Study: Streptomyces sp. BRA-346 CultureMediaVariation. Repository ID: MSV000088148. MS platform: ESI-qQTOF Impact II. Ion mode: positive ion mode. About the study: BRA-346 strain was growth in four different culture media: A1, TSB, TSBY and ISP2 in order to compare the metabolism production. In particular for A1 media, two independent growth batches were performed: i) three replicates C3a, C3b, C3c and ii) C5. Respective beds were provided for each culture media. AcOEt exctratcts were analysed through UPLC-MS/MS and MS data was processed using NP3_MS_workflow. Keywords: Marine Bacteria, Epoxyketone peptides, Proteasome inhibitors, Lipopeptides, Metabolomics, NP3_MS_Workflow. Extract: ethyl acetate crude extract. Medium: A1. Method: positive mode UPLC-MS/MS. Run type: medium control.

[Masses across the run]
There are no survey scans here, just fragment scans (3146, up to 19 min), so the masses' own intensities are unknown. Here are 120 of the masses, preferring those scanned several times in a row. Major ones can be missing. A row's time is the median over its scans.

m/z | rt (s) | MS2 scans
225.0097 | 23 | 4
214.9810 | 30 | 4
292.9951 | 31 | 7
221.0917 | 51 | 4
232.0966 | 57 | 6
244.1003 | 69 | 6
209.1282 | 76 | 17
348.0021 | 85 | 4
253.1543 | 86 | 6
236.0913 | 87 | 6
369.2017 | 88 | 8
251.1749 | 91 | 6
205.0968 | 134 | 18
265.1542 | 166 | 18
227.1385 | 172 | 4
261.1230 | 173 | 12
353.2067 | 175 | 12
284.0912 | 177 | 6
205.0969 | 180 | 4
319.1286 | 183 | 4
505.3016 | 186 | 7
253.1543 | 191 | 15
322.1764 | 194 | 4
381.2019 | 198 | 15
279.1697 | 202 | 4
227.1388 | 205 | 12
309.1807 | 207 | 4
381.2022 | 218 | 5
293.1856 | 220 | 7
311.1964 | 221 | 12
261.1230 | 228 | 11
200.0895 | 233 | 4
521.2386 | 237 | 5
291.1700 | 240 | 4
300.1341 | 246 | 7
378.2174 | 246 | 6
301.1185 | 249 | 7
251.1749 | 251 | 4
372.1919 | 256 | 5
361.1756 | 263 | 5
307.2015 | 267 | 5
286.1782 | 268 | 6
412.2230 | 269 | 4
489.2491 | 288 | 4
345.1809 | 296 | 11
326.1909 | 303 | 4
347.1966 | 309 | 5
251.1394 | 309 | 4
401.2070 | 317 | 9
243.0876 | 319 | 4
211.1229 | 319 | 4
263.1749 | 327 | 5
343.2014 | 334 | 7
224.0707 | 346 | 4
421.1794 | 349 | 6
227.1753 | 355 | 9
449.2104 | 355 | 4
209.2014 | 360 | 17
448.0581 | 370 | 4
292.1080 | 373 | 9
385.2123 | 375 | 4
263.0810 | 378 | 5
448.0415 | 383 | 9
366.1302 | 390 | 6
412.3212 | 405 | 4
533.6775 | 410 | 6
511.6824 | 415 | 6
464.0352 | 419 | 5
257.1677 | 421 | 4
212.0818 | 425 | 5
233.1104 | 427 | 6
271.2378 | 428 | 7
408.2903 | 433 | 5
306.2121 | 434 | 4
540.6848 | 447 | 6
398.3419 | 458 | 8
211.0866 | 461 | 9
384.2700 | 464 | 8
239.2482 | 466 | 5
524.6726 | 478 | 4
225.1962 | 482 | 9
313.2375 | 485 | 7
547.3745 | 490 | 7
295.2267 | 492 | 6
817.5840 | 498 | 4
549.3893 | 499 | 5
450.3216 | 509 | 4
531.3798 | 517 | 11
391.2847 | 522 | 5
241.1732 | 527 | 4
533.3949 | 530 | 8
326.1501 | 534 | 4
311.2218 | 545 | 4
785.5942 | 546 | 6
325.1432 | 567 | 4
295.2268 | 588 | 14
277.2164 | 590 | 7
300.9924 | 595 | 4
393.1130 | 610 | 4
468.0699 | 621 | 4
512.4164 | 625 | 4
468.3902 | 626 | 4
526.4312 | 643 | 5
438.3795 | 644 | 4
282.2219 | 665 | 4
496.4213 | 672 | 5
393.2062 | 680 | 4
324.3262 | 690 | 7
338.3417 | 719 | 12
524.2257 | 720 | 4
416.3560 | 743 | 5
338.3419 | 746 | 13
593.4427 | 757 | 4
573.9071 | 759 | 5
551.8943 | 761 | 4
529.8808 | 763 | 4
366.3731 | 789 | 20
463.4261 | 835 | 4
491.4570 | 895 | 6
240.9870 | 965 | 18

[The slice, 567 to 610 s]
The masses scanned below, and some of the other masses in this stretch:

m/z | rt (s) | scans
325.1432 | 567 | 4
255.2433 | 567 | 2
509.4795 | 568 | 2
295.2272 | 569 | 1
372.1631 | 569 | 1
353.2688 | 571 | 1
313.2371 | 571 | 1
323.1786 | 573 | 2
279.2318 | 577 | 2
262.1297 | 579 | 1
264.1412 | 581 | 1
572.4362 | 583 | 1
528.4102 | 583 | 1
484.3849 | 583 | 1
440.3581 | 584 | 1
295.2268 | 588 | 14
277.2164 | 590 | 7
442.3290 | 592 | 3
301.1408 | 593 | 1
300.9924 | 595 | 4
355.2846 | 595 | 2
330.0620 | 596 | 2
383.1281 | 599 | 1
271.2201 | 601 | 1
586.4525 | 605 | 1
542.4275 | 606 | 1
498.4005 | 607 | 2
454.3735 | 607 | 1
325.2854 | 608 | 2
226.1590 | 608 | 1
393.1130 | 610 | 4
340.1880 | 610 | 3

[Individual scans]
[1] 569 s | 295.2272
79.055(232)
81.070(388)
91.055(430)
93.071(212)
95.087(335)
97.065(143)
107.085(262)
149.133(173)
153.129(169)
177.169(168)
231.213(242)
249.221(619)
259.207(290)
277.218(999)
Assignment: C18H31O3+; most likely C18H30O3 as [M+H]+. No structure assigned. Estimated probability 0.85.
Peak formulas, by exact mass:
79.055: C6H7+
81.070: C6H9+
91.055: C7H7+
93.071: C7H9+
95.087: C7H11+
97.065: C6H9O+
107.085: C8H11+
149.133: C11H17+
231.213: C17H27+
259.207: C18H27O+
277.218: C18H29O2+

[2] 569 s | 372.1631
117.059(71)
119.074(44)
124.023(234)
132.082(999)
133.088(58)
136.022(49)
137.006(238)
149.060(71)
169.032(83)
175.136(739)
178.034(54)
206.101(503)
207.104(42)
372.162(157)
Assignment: C21H26NO3S+; most likely C21H25NO3S as [M+H]+. No structure assigned. Estimated probability 0.86.
Peak formulas, by exact mass:
124.023: C6H6NS+
132.082: C9H10N+
136.022: C7H6NS+
137.006: C7H5OS+
149.060: C9H9O2+
169.032: C8H9O2S+
175.136: C12H17N+•
178.034: C9H8NOS+
206.101: C12H16NS+
372.162: precursor

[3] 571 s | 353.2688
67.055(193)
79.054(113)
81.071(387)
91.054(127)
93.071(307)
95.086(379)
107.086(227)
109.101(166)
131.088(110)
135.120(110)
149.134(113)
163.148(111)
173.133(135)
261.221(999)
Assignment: Tentatively the lipid MG 18:3 (C21H36O4, [M+H]+). Estimated probability 0.57.
Peak formulas, by exact mass:
67.055: C5H7+
79.054: C6H7+
81.071: C6H9+
91.054: C7H7+
93.071: C7H9+
95.086: C7H11+
107.086: C8H11+
109.101: C8H13+
163.148: C12H19+
173.133: C13H17+
261.221: C18H29O+

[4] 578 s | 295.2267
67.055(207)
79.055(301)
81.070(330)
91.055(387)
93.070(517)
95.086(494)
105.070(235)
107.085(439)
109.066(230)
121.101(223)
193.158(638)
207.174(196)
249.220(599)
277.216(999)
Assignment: C18H31O3+; most likely C18H30O3 as [M+H]+. No structure assigned. Estimated probability 0.84.
Peak formulas, by exact mass:
67.055: C5H7+
79.055: C6H7+
81.070: C6H9+
91.055: C7H7+
93.070: C7H9+
95.086: C7H11+
105.070: C8H9+
107.085: C8H11+
109.066: C7H9O+
121.101: C9H13+
193.158: C13H21O+
207.174: C14H23O+

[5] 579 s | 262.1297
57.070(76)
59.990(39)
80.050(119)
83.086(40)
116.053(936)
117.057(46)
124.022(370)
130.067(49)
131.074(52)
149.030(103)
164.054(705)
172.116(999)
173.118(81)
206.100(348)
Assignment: Small ions: 80.050 C5H6N+, 57.070 C4H9+. No formula scored well. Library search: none.

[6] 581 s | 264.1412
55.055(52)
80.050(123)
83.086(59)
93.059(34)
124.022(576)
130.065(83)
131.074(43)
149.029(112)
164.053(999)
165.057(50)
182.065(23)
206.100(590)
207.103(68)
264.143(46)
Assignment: Best ion formula, uncertain: C15H22NOS+. Estimated probability 0.51.
Peak formulas, by exact mass:
55.055: C4H7+
80.050: C5H6N+
83.086: C6H11+
124.022: C6H6NS+
130.065: C9H8N+
149.029: C8H7NS+•
164.053: C9H10NS+
206.100: C12H16NS+
264.143: precursor

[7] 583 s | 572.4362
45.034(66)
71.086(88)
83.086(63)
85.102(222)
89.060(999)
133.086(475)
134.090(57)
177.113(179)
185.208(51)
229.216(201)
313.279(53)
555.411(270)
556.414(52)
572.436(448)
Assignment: Tentatively CCCCCCCCCCOCCOCCOCCOCCOCCOCCOCCOCCOCCO or a related isomer (C28H58O10, [M+NH4]+). Estimated probability 0.51.
Peak formulas, by exact mass:
45.034: C2H5O+
71.086: C5H11+
83.086: C6H11+
85.102: C6H13+
89.060: C4H9O2+
133.086: C6H13O3+
177.113: C8H17O4+
229.216: C14H29O2+
555.411: C28H59O10+
572.436: precursor

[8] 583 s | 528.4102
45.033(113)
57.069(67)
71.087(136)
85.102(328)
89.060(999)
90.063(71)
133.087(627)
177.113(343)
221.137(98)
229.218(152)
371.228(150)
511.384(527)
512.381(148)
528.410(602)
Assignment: Tentatively CCCCCCCCCCOCCOCCOCCOCCOCCOCCOCCOCCO or a related isomer (C26H54O9, [M+NH4]+). Estimated probability 0.59.
Peak formulas, by exact mass:
45.033: C2H5O+
57.069: C4H9+
71.087: C5H11+
85.102: C6H13+
89.060: C4H9O2+
133.087: C6H13O3+
177.113: C8H17O4+
371.228: C16H35O9+
511.384: C26H55O9+
512.381: C25H54NO9+
528.410: precursor

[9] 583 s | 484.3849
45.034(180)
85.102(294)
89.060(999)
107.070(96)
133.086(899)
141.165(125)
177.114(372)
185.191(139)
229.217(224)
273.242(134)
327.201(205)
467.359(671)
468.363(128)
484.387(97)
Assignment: Tentatively CCCCCCCCCCOCCOCCOCCOCCOCCOCCOCCO or a related isomer (C24H50O8, [M+NH4]+). Estimated probability 0.66. Class: Organooxygen compounds.
Peak formulas, by exact mass:
45.034: C2H5O+
85.102: C6H13+
89.060: C4H9O2+
107.070: C4H11O3+
133.086: C6H13O3+
141.165: C10H21+
177.114: C8H17O4+
185.191: C12H25O+
229.217: C14H29O2+
327.201: C14H31O8+
467.359: C24H51O8+
484.387: precursor

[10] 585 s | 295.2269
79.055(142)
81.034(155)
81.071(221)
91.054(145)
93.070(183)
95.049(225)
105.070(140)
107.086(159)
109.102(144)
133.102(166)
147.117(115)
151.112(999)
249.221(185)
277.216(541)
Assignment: C18H31O3+; most likely C18H30O3 as [M+H]+. No structure assigned. Estimated probability 0.97. Class: Fatty Acyls.
Peak formulas, by exact mass:
79.055: C6H7+
81.034: C5H5O+
81.071: C6H9+
91.054: C7H7+
93.070: C7H9+
95.049: C6H7O+
105.070: C8H9+
107.086: C8H11+
109.102: C8H13+
133.102: C10H13+
147.117: C11H15+
151.112: C10H15O+
249.221: C17H29O+
277.216: C18H29O2+

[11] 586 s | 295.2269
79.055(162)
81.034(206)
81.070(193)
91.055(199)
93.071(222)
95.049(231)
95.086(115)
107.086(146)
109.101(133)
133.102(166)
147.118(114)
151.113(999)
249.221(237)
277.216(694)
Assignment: C18H31O3+; most likely C18H30O3 as [M+H]+. No structure assigned. Estimated probability 0.97.
Peak formulas, by exact mass:
79.055: C6H7+
81.034: C5H5O+
81.070: C6H9+
91.055: C7H7+
93.071: C7H9+
95.049: C6H7O+
95.086: C7H11+
107.086: C8H11+
109.101: C8H13+
133.102: C10H13+
151.113: C10H15O+
249.221: C17H29O+
277.216: C18H29O2+

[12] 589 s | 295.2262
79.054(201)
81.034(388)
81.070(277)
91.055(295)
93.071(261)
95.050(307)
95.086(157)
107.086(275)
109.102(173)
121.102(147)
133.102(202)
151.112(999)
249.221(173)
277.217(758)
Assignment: C18H31O3+; most likely C18H30O3 as [M+H]+. No structure assigned. Estimated probability 0.98. Class: Fatty Acyls.
Peak formulas, by exact mass:
79.054: C6H7+
81.034: C5H5O+
81.070: C6H9+
91.055: C7H7+
93.071: C7H9+
95.050: C6H7O+
95.086: C7H11+
107.086: C8H11+
109.102: C8H13+
121.102: C9H13+
133.102: C10H13+
151.112: C10H15O+
277.217: C18H29O2+

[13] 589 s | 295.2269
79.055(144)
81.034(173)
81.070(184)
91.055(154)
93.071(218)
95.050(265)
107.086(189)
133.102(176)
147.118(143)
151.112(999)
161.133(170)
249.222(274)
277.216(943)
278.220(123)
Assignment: C18H31O3+; most likely C18H30O3 as [M+H]+. No structure assigned. Estimated probability 0.97. Class: Fatty Acyls.
Peak formulas, by exact mass:
79.055: C6H7+
81.034: C5H5O+
81.070: C6H9+
91.055: C7H7+
93.071: C7H9+
95.050: C6H7O+
107.086: C8H11+
133.102: C10H13+
147.118: C11H15+
151.112: C10H15O+
161.133: C12H17+
249.222: C17H29O+
277.216: C18H29O2+

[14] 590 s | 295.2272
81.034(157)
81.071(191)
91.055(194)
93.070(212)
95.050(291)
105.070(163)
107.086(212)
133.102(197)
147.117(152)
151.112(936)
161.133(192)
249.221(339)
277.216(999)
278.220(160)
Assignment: C18H31O3+; most likely C18H30O3 as [M+H]+. No structure assigned. Estimated probability 0.97. Class: Fatty Acyls.
Peak formulas, by exact mass:
81.034: C5H5O+
81.071: C6H9+
91.055: C7H7+
93.070: C7H9+
95.050: C6H7O+
105.070: C8H9+
107.086: C8H11+
133.102: C10H13+
147.117: C11H15+
151.112: C10H15O+
161.133: C12H17+
249.221: C17H29O+
277.216: C18H29O2+

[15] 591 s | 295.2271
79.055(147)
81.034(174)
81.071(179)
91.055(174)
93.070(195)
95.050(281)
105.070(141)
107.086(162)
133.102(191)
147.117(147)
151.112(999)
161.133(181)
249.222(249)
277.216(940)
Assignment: C18H31O3+; most likely C18H30O3 as [M+H]+. No structure assigned. Estimated probability 0.97.
Peak formulas, by exact mass:
79.055: C6H7+
81.034: C5H5O+
81.071: C6H9+
91.055: C7H7+
93.070: C7H9+
95.050: C6H7O+
105.070: C8H9+
107.086: C8H11+
133.102: C10H13+
147.117: C11H15+
151.112: C10H15O+
161.133: C12H17+
249.222: C17H29O+
277.216: C18H29O2+

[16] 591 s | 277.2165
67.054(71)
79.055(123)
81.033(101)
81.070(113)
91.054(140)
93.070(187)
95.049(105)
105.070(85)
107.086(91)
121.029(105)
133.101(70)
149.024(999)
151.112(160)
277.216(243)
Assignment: This mass peaks at the same time as that of scan 4, and the two masses fit one molecule, C18H30O3, as [M+H]+ there and [M+H-H2O]+ here. So this ion is probably C18H29O2+.
Peak formulas, by exact mass:
67.054: C5H7+
79.055: C6H7+
81.033: C5H5O+
81.070: C6H9+
91.054: C7H7+
93.070: C7H9+
95.049: C6H7O+
105.070: C8H9+
107.086: C8H11+
121.029: C7H5O2+
133.101: C10H13+
151.112: C10H15O+
277.216: precursor

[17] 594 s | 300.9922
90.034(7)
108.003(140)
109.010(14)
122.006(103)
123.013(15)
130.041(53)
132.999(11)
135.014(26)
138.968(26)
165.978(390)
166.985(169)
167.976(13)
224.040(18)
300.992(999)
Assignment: C14H9N2S3+; most likely C14H8N2S3 as [M+H]+. No structure assigned. Estimated probability 1.00. Class: Benzothiazoles.
Peak formulas, by exact mass:
108.003: C6H4S+•
122.006: C6H4NS+
165.978: C7H4NS2+
166.985: C7H5NS2+•
300.992: precursor
Possible structures for C14H8N2S3 [M+H]+ (probability):
2-(1,3-benzothiazol-2-ylsulfanyl)-1,3-benzothiazole, c1ccc2sc(Sc3nc4ccccc4s3)nc2c1, p=33%
2-[(2-cyanophenyl)trisulfanyl]benzonitrile, N#Cc1ccccc1SSSc1ccccc1C#N, p=6%
other, p=61%

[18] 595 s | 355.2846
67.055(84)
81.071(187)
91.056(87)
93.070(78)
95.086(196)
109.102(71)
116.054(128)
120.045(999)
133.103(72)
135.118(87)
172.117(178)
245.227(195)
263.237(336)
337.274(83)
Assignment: Best ion formula, uncertain: C21H39O4+. Some main peaks are unassigned, so the spectrum may be mixed.

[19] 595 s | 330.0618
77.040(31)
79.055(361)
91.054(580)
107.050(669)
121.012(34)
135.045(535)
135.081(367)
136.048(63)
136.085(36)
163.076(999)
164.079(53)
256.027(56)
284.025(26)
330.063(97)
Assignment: Ion formula C17H16NO2S2+; adduct and structure open. Estimated probability 0.99.
Peak formulas, by exact mass:
79.055: C6H7+
91.054: C7H7+
107.050: C7H7O+
135.045: C8H7O2+
135.081: C9H11O+
163.076: C10H11O2+
256.027: C14H10NS2+
330.063: precursor

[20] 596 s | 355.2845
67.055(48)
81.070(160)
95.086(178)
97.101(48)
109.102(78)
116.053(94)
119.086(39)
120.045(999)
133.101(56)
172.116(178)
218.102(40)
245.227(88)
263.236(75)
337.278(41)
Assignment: Best ion formula, uncertain: C21H39O4+. Some main peaks are unassigned, so the spectrum may be mixed.

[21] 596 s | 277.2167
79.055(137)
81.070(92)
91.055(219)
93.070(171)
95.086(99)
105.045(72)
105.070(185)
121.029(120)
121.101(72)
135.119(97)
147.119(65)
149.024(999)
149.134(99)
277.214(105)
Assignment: This mass peaks at the same time as that of scan 4, and the two masses fit one molecule, C18H30O3, as [M+H]+ there and [M+H-H2O]+ here. That would make the ion C18H29O2+.

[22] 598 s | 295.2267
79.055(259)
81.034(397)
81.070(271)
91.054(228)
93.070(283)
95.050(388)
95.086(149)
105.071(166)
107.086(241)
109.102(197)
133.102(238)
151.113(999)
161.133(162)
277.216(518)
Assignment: Tentatively the lipid FA 18:3;O (C18H30O3, [M+H]+). Estimated probability 0.55.
Peak formulas, by exact mass:
79.055: C6H7+
81.034: C5H5O+
81.070: C6H9+
91.054: C7H7+
93.070: C7H9+
95.050: C6H7O+
95.086: C7H11+
105.071: C8H9+
107.086: C8H11+
109.102: C8H13+
133.102: C10H13+
151.113: C10H15O+
161.133: C12H17+
277.216: C18H29O2+

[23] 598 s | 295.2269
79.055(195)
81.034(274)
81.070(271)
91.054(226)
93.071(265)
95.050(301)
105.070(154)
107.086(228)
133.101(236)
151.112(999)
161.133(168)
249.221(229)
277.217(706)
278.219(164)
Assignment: Probably FA 18:3;O, C18H30O3, as [M+H]+. Estimated probability 0.72.
Peak formulas, by exact mass:
79.055: C6H7+
81.034: C5H5O+
81.070: C6H9+
91.054: C7H7+
93.071: C7H9+
95.050: C6H7O+
105.070: C8H9+
107.086: C8H11+
133.101: C10H13+
151.112: C10H15O+
161.133: C12H17+
249.221: C17H29O+
277.217: C18H29O2+

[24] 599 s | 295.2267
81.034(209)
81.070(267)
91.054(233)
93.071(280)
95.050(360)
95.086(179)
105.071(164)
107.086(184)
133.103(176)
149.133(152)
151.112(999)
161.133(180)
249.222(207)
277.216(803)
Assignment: C18H31O3+; most likely C18H30O3 as [M+H]+. No structure assigned. Estimated probability 0.98.
Peak formulas, by exact mass:
81.034: C5H5O+
81.070: C6H9+
91.054: C7H7+
93.071: C7H9+
95.050: C6H7O+
95.086: C7H11+
105.071: C8H9+
107.086: C8H11+
133.103: C10H13+
149.133: C11H17+
151.112: C10H15O+
161.133: C12H17+
249.222: C17H29O+
277.216: C18H29O2+

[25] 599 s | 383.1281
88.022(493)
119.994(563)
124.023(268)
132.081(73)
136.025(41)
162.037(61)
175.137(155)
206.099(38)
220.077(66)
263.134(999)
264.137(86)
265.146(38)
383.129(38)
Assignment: Small ions: 132.081 C9H10N+. Ranked ion formulas (unconfirmed): C17H23N2O6S+ 0.25. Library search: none.

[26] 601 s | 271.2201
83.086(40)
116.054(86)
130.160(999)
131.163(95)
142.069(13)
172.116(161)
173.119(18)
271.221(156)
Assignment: C15H31N2S+; most likely C15H30N2S as [M+H]+. No structure assigned. Estimated probability 1.00. Class: Thioureas.
Peak formulas, by exact mass:
83.086: C6H11+
116.054: C5H10NS+
130.160: C8H20N+
172.116: C9H18NS+
271.221: precursor
Possible structures for C15H30N2S [M+H]+ (probability):
1,1-dibutyl-3-cyclohexylthiourea, CCCCN(CCCC)C(=S)NC1CCCCC1, p=36%
3-cyclohexyl-1,1-bis(2-methylpropyl)thiourea, CC(C)CN(CC(C)C)C(=S)NC1CCCCC1, p=15%
other, p=49%

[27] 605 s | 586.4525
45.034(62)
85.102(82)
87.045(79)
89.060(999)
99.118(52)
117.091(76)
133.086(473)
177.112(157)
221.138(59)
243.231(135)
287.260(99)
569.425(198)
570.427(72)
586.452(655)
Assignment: Tentatively CCCCCCCCCCCOCCOCCOCCOCCOCCOCCOCCOCCOCCO or a related isomer (C29H60O10, [M+NH4]+). Estimated probability 0.70.
Peak formulas, by exact mass:
45.034: C2H5O+
85.102: C6H13+
87.045: C4H7O2+
89.060: C4H9O2+
99.118: C7H15+
117.091: C6H13O2+
133.086: C6H13O3+
177.112: C8H17O4+
221.138: C10H21O5+
287.260: C17H35O3+
569.425: C29H61O10+
586.452: precursor

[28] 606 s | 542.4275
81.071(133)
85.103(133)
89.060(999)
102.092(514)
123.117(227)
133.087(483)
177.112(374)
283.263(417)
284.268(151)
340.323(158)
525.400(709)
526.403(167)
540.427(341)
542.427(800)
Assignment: Best ion formula, uncertain: C27H60NO9+. Estimated probability 0.62.
Peak formulas, by exact mass:
81.071: C6H9+
89.060: C4H9O2+
123.117: C9H15+
133.087: C6H13O3+
177.112: C8H17O4+
283.263: C18H35O2+
525.400: C27H57O9+
542.427: precursor

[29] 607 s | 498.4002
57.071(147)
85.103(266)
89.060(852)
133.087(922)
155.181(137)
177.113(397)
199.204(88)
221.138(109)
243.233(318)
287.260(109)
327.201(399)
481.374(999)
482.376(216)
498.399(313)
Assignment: Tentatively CCCCCCCCCCCOCCOCCOCCOCCOCCOCCOCCO or a related isomer (C25H52O8, [M+NH4]+). Estimated probability 0.53. Class: Organooxygen compounds.
Peak formulas, by exact mass:
57.071: C4H9+
89.060: C4H9O2+
133.087: C6H13O3+
177.113: C8H17O4+
221.138: C10H21O5+
243.233: C15H31O2+
481.374: C25H53O8+
498.399: precursor

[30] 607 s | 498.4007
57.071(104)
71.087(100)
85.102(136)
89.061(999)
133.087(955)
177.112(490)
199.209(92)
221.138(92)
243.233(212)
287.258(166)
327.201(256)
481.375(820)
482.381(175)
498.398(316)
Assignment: Tentatively CCCCCCCCCCCOCCOCCOCCOCCOCCOCCOCCO or a related isomer (C25H52O8, [M+NH4]+). Estimated probability 0.54. Class: Organooxygen compounds.
Peak formulas, by exact mass:
71.087: C5H11+
85.102: C6H13+
89.061: C4H9O2+
133.087: C6H13O3+
177.112: C8H17O4+
243.233: C15H31O2+
327.201: C14H31O8+
481.375: C25H53O8+
498.398: precursor

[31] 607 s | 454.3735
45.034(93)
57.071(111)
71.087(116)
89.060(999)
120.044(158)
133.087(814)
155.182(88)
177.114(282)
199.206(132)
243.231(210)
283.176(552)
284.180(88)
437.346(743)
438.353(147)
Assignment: Tentatively CCCCCCCCCCCOCCOCCOCCOCCOCCOCCO or a related isomer (C23H48O7, [M+NH4]+). Estimated probability 0.64. Class: Organooxygen compounds.
Peak formulas, by exact mass:
45.034: C2H5O+
57.071: C4H9+
71.087: C5H11+
89.060: C4H9O2+
133.087: C6H13O3+
177.114: C8H17O4+
199.206: C13H27O+
283.176: C12H27O7+

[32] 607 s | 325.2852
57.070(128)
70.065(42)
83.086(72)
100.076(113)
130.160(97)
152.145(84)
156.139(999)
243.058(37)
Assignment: Ion formula C19H37N2O2+; adduct and structure open. Estimated probability 0.95.
Peak formulas, by exact mass:
57.070: C4H9+
70.065: C4H8N+
83.086: C6H11+
100.076: C5H10NO+
130.160: C8H20N+
152.145: C10H18N+
156.139: C9H18NO+

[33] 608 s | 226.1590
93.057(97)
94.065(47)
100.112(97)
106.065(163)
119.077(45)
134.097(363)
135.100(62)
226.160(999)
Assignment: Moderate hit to BDPA, c1cc(C(C)(C)C)ccc1Nc1ccccc1; C16H19N as [M+H]+. The formula is firmer than the structure.
Peak formulas, by exact mass:
93.057: C6H7N+•
94.065: C6H8N+
106.065: C7H8N+
134.097: C9H12N+
226.160: precursor

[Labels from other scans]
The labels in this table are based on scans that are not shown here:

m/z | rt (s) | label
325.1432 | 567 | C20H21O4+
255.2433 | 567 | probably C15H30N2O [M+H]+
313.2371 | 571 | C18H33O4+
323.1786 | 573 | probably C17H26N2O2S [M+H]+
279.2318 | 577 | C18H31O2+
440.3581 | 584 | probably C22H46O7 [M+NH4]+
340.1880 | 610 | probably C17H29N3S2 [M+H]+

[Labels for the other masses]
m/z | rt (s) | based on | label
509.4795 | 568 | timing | probably [2M+H]+ of the molecule that gives 255.2433 (C15H30N2O)
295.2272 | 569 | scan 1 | probably C18H30O3 [M+H]+
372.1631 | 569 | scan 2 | probably C21H25NO3S [M+H]+
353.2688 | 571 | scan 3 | tentatively MG 18:3, C21H36O4 [M+H]+
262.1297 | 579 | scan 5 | not assigned
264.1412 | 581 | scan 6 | tentatively C15H22NOS+
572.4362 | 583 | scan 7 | tentatively CCCCCCCCCCOCCOCCOCCOCCOCCOCCOCCOCCOCCO or an isomer, C28H58O10 [M+NH4]+, usually a lab contaminant
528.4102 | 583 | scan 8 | tentatively CCCCCCCCCCOCCOCCOCCOCCOCCOCCOCCOCCO or an isomer, C26H54O9 [M+NH4]+, usually a lab contaminant
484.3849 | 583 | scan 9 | tentatively CCCCCCCCCCOCCOCCOCCOCCOCCOCCOCCO or an isomer, C24H50O8 [M+NH4]+, usually a lab contaminant
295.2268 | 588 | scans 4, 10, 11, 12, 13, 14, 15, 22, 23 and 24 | likely FA 18:3;O, C18H30O3 [M+H]+
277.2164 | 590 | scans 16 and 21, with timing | probably [M+H-H2O]+ of the molecule that gives 295.2268 (likely FA 18:3;O)
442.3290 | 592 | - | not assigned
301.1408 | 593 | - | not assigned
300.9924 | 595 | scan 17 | probably C14H8N2S3 [M+H]+
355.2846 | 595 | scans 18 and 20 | tentatively C21H39O4+ (the spectrum may be mixed)
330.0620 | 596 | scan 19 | C17H16NO2S2+
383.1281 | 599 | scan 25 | not assigned
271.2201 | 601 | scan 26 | probably C15H30N2S [M+H]+
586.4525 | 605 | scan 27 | tentatively CCCCCCCCCCCOCCOCCOCCOCCOCCOCCOCCOCCOCCO or an isomer, C29H60O10 [M+NH4]+, usually a lab contaminant
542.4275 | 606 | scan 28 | tentatively C27H60NO9+
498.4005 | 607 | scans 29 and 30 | tentatively CCCCCCCCCCCOCCOCCOCCOCCOCCOCCOCCO or an isomer, C25H52O8 [M+NH4]+, usually a lab contaminant
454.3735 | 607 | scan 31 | tentatively CCCCCCCCCCCOCCOCCOCCOCCOCCOCCO or an isomer, C23H48O7 [M+NH4]+, usually a lab contaminant
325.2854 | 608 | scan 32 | C19H37N2O2+
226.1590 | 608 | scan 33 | tentatively BDPA or an isomer, C16H19N [M+H]+, usually a lab contaminant
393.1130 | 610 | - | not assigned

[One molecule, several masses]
- At 567 s, 2 masses probably come from one molecule, C15H30N2O: 255.2433 [M+H]+ and 509.4795 [2M+H]+.
- At 588 s, 2 masses probably come from one molecule, likely FA 18:3;O (C18H30O3): 295.2268 [M+H]+ and 277.2164 [M+H-H2O]+.